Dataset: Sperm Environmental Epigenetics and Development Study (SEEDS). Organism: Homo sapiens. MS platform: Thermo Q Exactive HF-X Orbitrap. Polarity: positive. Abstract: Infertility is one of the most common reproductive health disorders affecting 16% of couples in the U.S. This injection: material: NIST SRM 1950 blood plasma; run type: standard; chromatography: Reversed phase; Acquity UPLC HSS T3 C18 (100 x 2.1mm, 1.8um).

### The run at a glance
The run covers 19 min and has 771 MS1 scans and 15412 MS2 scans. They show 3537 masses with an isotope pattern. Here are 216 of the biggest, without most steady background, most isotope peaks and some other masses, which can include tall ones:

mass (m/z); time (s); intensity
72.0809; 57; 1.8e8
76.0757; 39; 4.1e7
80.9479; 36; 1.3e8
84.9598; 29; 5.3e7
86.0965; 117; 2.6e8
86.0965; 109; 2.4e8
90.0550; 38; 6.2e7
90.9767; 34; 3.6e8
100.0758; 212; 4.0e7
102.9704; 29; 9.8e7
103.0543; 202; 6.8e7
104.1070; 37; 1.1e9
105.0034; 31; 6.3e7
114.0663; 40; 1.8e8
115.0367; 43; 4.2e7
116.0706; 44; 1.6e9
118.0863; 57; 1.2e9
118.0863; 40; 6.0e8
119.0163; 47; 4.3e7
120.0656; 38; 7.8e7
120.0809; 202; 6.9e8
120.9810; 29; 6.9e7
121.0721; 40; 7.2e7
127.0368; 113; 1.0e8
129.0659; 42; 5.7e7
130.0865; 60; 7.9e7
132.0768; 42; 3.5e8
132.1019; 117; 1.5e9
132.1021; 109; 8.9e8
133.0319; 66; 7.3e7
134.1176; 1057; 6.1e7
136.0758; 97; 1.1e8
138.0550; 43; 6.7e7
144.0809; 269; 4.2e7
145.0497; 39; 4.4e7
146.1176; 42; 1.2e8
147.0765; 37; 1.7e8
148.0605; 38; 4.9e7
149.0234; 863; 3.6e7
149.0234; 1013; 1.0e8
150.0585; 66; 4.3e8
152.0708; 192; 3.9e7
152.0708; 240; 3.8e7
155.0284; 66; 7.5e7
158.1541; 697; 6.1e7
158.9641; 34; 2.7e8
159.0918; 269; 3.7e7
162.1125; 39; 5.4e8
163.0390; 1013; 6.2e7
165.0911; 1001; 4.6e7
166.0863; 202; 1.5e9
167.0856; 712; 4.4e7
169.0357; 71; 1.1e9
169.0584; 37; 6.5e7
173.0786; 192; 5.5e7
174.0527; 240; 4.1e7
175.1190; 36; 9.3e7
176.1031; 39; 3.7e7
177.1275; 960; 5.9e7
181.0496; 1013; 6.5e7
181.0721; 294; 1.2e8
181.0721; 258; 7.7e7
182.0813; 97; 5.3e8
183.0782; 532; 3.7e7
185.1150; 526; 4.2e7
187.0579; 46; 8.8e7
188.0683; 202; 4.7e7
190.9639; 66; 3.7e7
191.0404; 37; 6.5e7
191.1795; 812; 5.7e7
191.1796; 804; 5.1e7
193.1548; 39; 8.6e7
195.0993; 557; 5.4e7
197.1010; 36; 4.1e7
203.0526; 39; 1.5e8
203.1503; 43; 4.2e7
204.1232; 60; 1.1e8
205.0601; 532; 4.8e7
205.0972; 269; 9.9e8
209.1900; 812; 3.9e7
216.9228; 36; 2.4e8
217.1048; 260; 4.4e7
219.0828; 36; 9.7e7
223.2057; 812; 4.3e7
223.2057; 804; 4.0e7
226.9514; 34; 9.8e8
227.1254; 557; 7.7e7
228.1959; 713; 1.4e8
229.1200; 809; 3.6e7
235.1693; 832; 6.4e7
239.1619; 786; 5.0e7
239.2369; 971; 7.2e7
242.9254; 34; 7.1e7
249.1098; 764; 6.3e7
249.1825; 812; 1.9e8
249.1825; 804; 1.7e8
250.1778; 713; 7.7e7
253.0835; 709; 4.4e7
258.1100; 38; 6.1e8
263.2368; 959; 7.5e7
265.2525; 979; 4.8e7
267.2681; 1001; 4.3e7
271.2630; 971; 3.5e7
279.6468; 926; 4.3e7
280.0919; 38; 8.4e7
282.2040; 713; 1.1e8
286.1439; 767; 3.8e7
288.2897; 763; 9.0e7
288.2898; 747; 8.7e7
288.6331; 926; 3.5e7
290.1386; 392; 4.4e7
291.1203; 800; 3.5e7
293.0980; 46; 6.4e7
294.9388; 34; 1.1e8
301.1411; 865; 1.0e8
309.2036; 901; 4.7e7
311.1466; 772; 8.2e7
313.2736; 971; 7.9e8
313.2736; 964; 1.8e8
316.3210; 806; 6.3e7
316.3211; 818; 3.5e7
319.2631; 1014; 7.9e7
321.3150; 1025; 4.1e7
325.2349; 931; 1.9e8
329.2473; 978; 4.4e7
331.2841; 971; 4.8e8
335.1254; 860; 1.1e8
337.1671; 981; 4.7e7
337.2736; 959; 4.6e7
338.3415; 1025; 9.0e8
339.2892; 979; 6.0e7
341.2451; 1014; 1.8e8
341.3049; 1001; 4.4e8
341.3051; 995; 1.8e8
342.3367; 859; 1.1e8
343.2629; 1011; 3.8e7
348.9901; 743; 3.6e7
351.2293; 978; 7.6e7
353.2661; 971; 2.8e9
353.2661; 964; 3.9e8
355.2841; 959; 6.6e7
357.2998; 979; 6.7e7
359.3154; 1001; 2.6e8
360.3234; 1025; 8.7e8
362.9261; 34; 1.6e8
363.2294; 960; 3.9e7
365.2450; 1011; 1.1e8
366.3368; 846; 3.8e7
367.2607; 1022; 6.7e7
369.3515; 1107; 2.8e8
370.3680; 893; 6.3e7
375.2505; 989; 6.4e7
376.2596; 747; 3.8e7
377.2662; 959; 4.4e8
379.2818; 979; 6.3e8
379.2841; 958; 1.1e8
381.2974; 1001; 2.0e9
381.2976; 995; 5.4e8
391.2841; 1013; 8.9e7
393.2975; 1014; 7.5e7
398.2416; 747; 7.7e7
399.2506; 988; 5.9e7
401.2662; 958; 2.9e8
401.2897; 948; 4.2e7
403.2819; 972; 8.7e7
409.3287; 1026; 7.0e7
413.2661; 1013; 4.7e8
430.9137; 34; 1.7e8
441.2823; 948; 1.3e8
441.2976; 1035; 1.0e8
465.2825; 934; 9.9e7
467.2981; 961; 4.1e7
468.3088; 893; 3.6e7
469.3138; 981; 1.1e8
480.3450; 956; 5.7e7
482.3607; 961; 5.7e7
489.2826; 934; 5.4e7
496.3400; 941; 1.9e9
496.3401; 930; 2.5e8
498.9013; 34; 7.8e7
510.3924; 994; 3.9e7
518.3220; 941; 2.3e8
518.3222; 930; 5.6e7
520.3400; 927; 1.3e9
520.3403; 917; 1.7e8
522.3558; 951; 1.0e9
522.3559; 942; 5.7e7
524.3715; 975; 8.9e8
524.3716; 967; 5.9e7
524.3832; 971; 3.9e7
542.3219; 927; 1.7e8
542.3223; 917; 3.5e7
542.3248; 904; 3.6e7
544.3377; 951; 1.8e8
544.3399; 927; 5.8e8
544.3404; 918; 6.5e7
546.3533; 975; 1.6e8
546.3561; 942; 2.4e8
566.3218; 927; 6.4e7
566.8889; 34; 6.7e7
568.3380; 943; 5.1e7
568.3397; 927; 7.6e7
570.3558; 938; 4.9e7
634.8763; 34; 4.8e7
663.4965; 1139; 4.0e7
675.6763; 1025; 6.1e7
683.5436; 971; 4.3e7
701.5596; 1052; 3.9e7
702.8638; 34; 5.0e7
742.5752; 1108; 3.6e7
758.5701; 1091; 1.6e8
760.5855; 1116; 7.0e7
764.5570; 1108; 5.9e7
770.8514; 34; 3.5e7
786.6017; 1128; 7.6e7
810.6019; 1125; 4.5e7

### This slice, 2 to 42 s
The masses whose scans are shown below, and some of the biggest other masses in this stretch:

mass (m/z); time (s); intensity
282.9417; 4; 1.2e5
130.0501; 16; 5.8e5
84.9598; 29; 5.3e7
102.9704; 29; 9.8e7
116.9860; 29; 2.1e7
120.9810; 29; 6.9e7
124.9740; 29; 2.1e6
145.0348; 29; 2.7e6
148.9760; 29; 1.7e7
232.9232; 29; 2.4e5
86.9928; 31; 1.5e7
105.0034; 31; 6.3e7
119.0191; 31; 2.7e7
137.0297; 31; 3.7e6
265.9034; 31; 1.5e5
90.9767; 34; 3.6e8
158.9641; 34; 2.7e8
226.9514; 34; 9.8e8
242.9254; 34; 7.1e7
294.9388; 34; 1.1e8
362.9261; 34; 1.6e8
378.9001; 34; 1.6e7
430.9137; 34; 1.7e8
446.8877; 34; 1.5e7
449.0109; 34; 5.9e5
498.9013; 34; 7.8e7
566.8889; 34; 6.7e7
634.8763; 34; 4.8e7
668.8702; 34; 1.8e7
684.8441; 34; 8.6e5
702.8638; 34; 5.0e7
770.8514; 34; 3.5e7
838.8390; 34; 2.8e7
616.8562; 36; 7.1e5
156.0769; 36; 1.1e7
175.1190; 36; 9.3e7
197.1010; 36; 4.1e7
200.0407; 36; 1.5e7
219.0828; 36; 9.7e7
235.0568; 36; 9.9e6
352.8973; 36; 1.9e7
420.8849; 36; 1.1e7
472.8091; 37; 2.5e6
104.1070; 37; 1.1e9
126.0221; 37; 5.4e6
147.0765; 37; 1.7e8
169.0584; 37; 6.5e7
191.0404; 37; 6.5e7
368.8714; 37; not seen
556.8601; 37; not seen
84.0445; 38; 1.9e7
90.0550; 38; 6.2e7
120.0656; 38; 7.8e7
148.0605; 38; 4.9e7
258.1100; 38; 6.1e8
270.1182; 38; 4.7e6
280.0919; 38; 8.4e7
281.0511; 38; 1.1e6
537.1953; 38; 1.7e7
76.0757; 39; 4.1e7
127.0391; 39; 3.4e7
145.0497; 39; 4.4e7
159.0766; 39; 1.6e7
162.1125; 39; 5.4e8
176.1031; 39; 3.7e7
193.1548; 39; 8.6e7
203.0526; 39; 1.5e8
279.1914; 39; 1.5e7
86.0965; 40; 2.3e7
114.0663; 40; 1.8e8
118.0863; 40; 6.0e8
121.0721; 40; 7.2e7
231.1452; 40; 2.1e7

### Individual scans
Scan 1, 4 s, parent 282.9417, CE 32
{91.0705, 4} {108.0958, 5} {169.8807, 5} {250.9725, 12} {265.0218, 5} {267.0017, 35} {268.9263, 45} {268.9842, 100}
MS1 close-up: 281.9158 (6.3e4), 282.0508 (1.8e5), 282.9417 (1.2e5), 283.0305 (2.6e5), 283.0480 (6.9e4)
Likely inorganic or metal-containing ion. Confidence 0.80. The spectrum may be mixed.

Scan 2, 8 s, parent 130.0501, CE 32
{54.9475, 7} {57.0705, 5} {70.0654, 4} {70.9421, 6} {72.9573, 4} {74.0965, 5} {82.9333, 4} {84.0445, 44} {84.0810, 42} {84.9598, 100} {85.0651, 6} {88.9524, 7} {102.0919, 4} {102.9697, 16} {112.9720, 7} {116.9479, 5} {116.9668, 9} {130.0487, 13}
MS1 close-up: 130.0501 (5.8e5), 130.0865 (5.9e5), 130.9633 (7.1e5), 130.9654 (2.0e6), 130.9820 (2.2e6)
Ion formula C5H8NO3+; adduct and structure open. Much of the strong signal is not assigned to this ion. The spectrum may be mixed.

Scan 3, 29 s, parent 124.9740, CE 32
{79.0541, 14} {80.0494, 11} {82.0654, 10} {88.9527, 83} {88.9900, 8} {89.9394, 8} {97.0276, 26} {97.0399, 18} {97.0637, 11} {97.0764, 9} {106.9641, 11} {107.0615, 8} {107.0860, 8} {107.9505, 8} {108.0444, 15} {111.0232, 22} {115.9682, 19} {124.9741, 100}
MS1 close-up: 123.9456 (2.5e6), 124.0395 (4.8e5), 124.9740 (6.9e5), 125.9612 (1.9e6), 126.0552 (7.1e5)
Neutral losses: 2 H2O to 88.9527. The spectrum may be mixed.

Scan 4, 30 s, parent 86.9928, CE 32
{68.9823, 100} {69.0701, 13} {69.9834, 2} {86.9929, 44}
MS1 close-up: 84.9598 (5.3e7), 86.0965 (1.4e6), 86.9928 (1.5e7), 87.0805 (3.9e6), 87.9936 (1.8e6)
Likely inorganic or metal-containing ion. This scan alone may not settle the call. Confidence 0.78.

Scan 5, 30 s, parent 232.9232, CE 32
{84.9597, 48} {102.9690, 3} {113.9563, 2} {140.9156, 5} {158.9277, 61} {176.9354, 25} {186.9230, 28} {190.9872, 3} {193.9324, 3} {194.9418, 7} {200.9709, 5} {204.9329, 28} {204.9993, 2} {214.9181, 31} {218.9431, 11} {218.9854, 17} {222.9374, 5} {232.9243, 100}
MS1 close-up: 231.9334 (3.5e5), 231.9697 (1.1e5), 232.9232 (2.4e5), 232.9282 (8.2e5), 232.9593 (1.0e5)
Likely inorganic or metal-containing ion. Confidence 0.80. The spectrum may be mixed.

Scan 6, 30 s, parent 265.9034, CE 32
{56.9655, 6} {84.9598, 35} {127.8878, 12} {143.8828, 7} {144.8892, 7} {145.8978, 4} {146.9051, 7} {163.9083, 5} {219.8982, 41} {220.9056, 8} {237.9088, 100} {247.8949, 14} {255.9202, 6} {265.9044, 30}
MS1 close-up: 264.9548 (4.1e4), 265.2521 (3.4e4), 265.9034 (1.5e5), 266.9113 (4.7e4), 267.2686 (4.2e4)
Likely inorganic or metal-containing ion. Confidence 0.80.

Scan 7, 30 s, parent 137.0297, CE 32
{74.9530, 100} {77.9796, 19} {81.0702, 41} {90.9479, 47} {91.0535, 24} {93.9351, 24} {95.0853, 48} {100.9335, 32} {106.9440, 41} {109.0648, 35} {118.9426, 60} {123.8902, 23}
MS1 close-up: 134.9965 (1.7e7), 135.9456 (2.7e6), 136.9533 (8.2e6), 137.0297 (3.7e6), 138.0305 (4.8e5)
Unknown. The spectrum may be mixed.

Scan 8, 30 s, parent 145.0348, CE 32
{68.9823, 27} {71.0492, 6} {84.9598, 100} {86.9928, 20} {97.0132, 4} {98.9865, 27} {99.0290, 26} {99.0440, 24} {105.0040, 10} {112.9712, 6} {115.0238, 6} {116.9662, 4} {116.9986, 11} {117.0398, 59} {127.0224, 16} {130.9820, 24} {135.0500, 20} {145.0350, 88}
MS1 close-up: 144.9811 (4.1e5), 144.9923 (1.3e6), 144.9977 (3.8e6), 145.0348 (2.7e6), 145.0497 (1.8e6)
Neutral losses: CO to 117.0398. The spectrum may be mixed.

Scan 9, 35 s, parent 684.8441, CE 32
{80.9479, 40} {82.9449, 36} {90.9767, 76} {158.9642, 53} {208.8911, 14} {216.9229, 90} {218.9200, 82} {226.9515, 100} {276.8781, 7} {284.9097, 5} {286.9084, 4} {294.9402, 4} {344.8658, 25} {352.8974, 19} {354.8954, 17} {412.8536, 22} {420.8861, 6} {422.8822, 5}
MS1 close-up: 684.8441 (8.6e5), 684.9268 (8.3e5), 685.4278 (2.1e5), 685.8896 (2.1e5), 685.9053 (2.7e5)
Likely inorganic or metal-containing ion. Confidence 0.65. The spectrum may be mixed.

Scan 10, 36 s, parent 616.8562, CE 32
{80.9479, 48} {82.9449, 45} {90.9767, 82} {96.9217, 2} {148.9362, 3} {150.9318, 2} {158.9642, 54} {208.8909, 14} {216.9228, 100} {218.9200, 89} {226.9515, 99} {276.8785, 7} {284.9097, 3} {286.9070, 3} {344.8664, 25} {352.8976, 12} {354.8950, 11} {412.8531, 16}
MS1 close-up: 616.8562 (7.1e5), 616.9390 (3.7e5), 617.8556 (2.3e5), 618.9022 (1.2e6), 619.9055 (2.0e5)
Likely inorganic or metal-containing ion. Confidence 0.65.

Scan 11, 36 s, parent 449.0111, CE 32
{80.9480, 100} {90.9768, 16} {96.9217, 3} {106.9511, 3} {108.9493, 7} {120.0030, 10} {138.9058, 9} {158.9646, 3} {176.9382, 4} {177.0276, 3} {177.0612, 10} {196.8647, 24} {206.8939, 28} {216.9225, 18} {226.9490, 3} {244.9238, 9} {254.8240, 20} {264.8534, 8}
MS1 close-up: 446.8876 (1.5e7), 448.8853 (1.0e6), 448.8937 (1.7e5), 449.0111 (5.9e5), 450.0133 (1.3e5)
Likely inorganic or metal-containing ion. Confidence 0.65. The spectrum may be mixed.

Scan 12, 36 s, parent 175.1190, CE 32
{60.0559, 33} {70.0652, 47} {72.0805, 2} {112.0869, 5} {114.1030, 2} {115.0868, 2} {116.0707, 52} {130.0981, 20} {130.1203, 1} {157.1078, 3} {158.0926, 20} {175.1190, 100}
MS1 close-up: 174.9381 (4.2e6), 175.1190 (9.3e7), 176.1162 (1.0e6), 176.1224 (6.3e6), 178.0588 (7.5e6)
Arginine, C6H14N4O2, [M+H]+, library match (level 2). SMILES N=C(N)NCCCC(N)C(=O)O. (Organic acids and derivatives > Carboxylic acids and derivatives).
Peak formulas, by exact mass:
m/z 70.0652 C4H8N+
m/z 72.0805 C4H10N+
m/z 112.0869 C5H10N3+
m/z 114.1030 C5H12N3+
m/z 115.0868 C5H11N2O+
m/z 116.0707 C5H10NO2+ (piece *CCCC(N)C(=O)O)
m/z 130.0981 C5H12N3O+
m/z 157.1078 C6H13N4O+
m/z 158.0926 C6H12N3O2+
m/z 175.1190 C6H15N4O2+ (precursor)

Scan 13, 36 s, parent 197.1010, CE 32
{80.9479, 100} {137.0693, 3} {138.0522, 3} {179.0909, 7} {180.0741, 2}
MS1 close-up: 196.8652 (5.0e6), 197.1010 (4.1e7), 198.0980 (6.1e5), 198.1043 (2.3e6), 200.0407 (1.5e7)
Appears at about the same time as scan 12, and together they fit one molecule, C6H14N4O2, as [M+H]+ there and [M+Na]+ here. So this ion is probably C6H14N4NaO2+.

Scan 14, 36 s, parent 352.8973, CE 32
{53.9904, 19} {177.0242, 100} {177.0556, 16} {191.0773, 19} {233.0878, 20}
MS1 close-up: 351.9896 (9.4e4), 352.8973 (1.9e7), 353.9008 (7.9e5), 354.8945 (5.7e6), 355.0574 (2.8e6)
Likely inorganic or metal-containing ion. This scan alone may not settle the call. Confidence 0.78.

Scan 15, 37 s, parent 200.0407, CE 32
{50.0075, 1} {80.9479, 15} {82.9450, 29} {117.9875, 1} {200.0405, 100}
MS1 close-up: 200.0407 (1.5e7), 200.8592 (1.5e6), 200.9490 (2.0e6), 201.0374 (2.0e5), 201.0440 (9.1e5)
Likely inorganic or metal-containing ion. Confidence 0.80.

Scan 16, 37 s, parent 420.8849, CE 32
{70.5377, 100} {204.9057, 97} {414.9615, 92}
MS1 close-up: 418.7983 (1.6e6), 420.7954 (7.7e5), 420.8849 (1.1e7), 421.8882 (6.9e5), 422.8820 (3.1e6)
Likely inorganic or metal-containing ion. This scan alone may not settle the call. Confidence 0.78.

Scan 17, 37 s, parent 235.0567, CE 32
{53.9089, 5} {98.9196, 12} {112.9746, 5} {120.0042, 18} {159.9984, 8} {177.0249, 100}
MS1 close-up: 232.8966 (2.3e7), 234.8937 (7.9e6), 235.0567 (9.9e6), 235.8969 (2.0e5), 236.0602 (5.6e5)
Ion formula C6H13KN4NaO2+; adduct and structure open. This ion alone may not settle the call. Much of the strong signal is not assigned to this ion.

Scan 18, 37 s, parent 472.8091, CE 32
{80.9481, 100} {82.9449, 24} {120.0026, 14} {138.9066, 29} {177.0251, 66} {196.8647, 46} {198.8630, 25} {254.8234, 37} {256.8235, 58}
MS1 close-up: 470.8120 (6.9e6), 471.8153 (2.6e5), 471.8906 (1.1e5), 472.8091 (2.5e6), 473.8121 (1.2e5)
Likely inorganic or metal-containing ion. Confidence 0.65.

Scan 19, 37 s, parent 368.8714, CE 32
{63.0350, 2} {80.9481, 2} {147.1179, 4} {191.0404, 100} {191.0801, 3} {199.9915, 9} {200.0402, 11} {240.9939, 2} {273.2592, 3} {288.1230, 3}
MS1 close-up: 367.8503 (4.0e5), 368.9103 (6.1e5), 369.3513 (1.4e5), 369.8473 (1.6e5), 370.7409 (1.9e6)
Probably not a sample metabolite as such: salt cluster ion, C4O4ClF6Na3K+. This scan alone may not settle the call. Confidence 0.80.

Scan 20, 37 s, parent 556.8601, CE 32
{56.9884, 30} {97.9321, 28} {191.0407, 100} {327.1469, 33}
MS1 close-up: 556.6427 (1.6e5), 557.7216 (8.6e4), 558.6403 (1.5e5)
Likely inorganic or metal-containing ion. This scan alone may not settle the call. Confidence 0.50.

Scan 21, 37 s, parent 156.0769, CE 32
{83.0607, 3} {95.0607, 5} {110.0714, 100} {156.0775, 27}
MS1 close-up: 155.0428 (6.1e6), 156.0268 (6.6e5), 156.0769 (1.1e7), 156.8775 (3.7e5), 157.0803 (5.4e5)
[M+H]+ of C6H9N3O2: histidine, NC(Cc1c[nH]cn1)C(=O)O. Confidence 0.95. Class: Carboxylic acids and derivatives.
Peak formulas, by exact mass:
m/z 95.0607 C5H7N2+
m/z 110.0714 C5H8N3+ histidine immonium
m/z 156.0775 C6H10N3O2+ (precursor)
Candidates for C6H9N3O2 [M+H]+, with the chance of each:
histidine, NC(Cc1c[nH]cn1)C(=O)O, p=0.95
other, p=0.05

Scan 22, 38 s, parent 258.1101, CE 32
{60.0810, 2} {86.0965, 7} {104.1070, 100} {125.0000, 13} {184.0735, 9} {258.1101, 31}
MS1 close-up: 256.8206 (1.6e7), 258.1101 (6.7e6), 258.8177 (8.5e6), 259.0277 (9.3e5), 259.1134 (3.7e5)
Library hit: Glycero-3-phosphocholine; C8H20NO6P; [M+H]+; C[N+](C)(C)CCOP(=O)([O-])OCC(O)CO.
Peak formulas, by exact mass:
m/z 60.0810 C3H10N+
m/z 86.0965 C5H12N+
m/z 104.1070 C5H14NO+
m/z 125.0000 C2H6O4P+
m/z 184.0735 C5H15NO4P+
m/z 258.1101 C8H21NO6P+ (precursor)

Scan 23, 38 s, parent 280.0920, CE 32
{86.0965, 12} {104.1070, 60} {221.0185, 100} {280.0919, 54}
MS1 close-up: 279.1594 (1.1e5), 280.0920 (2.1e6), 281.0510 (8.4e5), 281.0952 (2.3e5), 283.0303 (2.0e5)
Appears at about the same time as scan 22, and together they fit one molecule, C8H20NO6P, as [M+H]+ there and [M+Na]+ here. [M+Na]+ of C8H20NO6P, probably Glycero-3-phosphocholine, C[N+](C)(C)CCOP(=O)([O-])OCC(O)CO. Confidence 0.80. Class: Glycerophospholipids.
Peak formulas, by exact mass:
m/z 86.0965 C5H12N+
m/z 104.1070 C5H14NO+ choline
m/z 221.0185 C5H11NaO6P+ (piece *CCOP(=O)([O-])OCC(O)CO)
m/z 280.0919 C8H20NNaO6P+ (precursor)
Candidates for C8H20NO6P [M+Na]+, with the chance of each:
Glycero-3-phosphocholine, C[N+](C)(C)CCOP(=O)([O-])OCC(O)CO, p=0.80
other, p=0.20

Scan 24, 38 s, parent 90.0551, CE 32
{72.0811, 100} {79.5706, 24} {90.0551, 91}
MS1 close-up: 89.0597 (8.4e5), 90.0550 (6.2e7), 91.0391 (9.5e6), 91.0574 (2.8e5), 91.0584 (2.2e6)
Ion formula C3H8NO2+; adduct and structure open. This scan alone may not settle the call.

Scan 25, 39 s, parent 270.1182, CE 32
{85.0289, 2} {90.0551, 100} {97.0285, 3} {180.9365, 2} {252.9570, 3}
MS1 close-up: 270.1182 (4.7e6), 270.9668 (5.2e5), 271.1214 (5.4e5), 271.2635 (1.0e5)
Best ion formula, uncertain: C9H20NO8+. This ion alone may not settle the call. Confidence 0.79.
Peak formulas, by exact mass:
m/z 90.0551 C3H8NO2+

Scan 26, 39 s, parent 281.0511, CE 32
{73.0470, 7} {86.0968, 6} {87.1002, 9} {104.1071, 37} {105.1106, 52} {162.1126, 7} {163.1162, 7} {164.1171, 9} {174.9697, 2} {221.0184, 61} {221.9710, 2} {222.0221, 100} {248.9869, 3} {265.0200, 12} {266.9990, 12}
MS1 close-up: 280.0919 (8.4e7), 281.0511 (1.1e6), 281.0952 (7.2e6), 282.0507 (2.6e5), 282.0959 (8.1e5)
Likely metal adduct ion. Confidence 0.51. The spectrum may be mixed.

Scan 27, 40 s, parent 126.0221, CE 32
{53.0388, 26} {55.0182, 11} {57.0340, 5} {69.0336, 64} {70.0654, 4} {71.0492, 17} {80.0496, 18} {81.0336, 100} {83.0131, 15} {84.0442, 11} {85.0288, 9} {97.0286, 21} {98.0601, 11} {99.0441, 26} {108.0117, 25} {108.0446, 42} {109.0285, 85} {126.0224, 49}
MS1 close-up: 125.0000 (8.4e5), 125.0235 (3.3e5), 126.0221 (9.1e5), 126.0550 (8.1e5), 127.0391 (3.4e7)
Best ion formula, uncertain: C2H8NO3S+. This spectrum alone may not be enough to confirm it. Much of the strong signal is not assigned to this ion.

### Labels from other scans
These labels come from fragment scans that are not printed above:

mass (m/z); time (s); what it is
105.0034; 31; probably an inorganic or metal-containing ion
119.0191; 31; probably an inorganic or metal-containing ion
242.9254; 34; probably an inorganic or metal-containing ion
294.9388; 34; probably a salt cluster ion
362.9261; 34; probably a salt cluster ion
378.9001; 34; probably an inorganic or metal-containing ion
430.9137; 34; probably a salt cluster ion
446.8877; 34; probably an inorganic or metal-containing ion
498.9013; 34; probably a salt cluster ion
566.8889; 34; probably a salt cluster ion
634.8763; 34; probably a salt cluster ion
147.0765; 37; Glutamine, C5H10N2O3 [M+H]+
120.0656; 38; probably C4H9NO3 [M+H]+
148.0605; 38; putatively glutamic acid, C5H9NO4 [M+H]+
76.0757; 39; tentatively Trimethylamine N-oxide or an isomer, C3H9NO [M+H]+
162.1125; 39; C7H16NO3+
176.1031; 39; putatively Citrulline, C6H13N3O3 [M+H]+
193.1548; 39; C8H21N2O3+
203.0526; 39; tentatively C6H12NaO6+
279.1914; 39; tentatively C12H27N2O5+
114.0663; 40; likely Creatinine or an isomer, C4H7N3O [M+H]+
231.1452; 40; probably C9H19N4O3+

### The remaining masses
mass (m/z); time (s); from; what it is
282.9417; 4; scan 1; probably an inorganic or metal-containing ion
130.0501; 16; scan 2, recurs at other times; probably C5H8NO3+ (the spectrum may be mixed) (perhaps background, or a peak's tail)
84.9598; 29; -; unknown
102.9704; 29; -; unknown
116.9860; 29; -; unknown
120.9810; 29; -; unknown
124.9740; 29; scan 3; unknown
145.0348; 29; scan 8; unknown
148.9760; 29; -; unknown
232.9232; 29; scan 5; probably an inorganic or metal-containing ion
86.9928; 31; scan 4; probably an inorganic or metal-containing ion
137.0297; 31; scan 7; unknown
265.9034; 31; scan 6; probably an inorganic or metal-containing ion
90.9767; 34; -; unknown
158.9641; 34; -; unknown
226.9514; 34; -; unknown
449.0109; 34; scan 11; probably an inorganic or metal-containing ion
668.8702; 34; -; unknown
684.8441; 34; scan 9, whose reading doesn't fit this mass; unknown
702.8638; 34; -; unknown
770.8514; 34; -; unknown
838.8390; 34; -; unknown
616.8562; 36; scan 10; probably an inorganic or metal-containing ion
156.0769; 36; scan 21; histidine, C6H9N3O2 [M+H]+
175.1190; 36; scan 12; putatively Arginine, C6H14N4O2 [M+H]+
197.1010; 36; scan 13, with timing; probably [M+Na]+ of the molecule that gives 175.1190 (putatively Arginine)
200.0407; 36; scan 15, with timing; probably [M+2Na-H]+ of the molecule that gives 156.0769 (histidine)
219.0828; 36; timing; probably [M+2Na-H]+ of the molecule that gives 175.1190 (putatively Arginine)
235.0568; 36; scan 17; probably C6H13KN4NaO2+ (the spectrum may be mixed)
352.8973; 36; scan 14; probably an inorganic or metal-containing ion
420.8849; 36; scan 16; probably an inorganic or metal-containing ion
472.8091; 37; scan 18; probably an inorganic or metal-containing ion
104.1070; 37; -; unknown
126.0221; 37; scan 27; tentatively C2H8NO3S+ (the spectrum may be mixed)
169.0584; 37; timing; probably [M+Na]+ of the molecule that gives 147.0765 (Glutamine)
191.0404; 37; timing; probably [M+2Na-H]+ of the molecule that gives 147.0765 (Glutamine)
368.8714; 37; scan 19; probably a salt cluster ion (not in the survey scan, so doubtful)
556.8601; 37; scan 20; probably an inorganic or metal-containing ion (not in the survey scan, so doubtful)
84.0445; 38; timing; probably [M+H-2H2O]+ of the molecule that gives 120.0656 (C4H9NO3)
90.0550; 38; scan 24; probably C3H8NO2+
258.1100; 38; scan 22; putatively Glycero-3-phosphocholine, C8H20NO6P [M+H]+
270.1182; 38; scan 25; tentatively C9H20NO8+
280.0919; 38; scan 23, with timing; probably [M+Na]+ of the molecule that gives 258.1100 (putatively Glycero-3-phosphocholine)
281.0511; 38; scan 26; probably a metal adduct ion
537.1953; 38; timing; probably [2M+Na]+ of the molecule that gives 258.1100 (putatively Glycero-3-phosphocholine)
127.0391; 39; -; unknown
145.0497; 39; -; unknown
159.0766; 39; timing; probably [M+H-NH3]+ of the molecule that gives 176.1031 (putatively Citrulline)
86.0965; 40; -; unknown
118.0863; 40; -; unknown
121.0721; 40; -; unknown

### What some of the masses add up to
- At 36 s, 3 masses probably come from one molecule, putatively Arginine (C6H14N4O2): 175.1190 [M+H]+, 197.1010 [M+Na]+ and 219.0828 [M+2Na-H]+.
- At 36 s, 2 masses probably come from one molecule, histidine (C6H9N3O2): 156.0769 [M+H]+ and 200.0407 [M+2Na-H]+.
- At 37 s, 3 masses probably come from one molecule, Glutamine (C5H10N2O3): 147.0765 [M+H]+, 169.0584 [M+Na]+ and 191.0404 [M+2Na-H]+.
- At 38 s, 3 masses probably come from one molecule, putatively Glycero-3-phosphocholine (C8H20NO6P): 258.1100 [M+H]+, 280.0919 [M+Na]+ and 537.1953 [2M+Na]+.
- At 38 s, 2 masses probably come from one molecule, C4H9NO3: 120.0656 [M+H]+ and 84.0445 [M+H-2H2O]+.
- At 39 s, 2 masses probably come from one molecule, putatively Citrulline (C6H13N3O3): 176.1031 [M+H]+ and 159.0766 [M+H-NH3]+.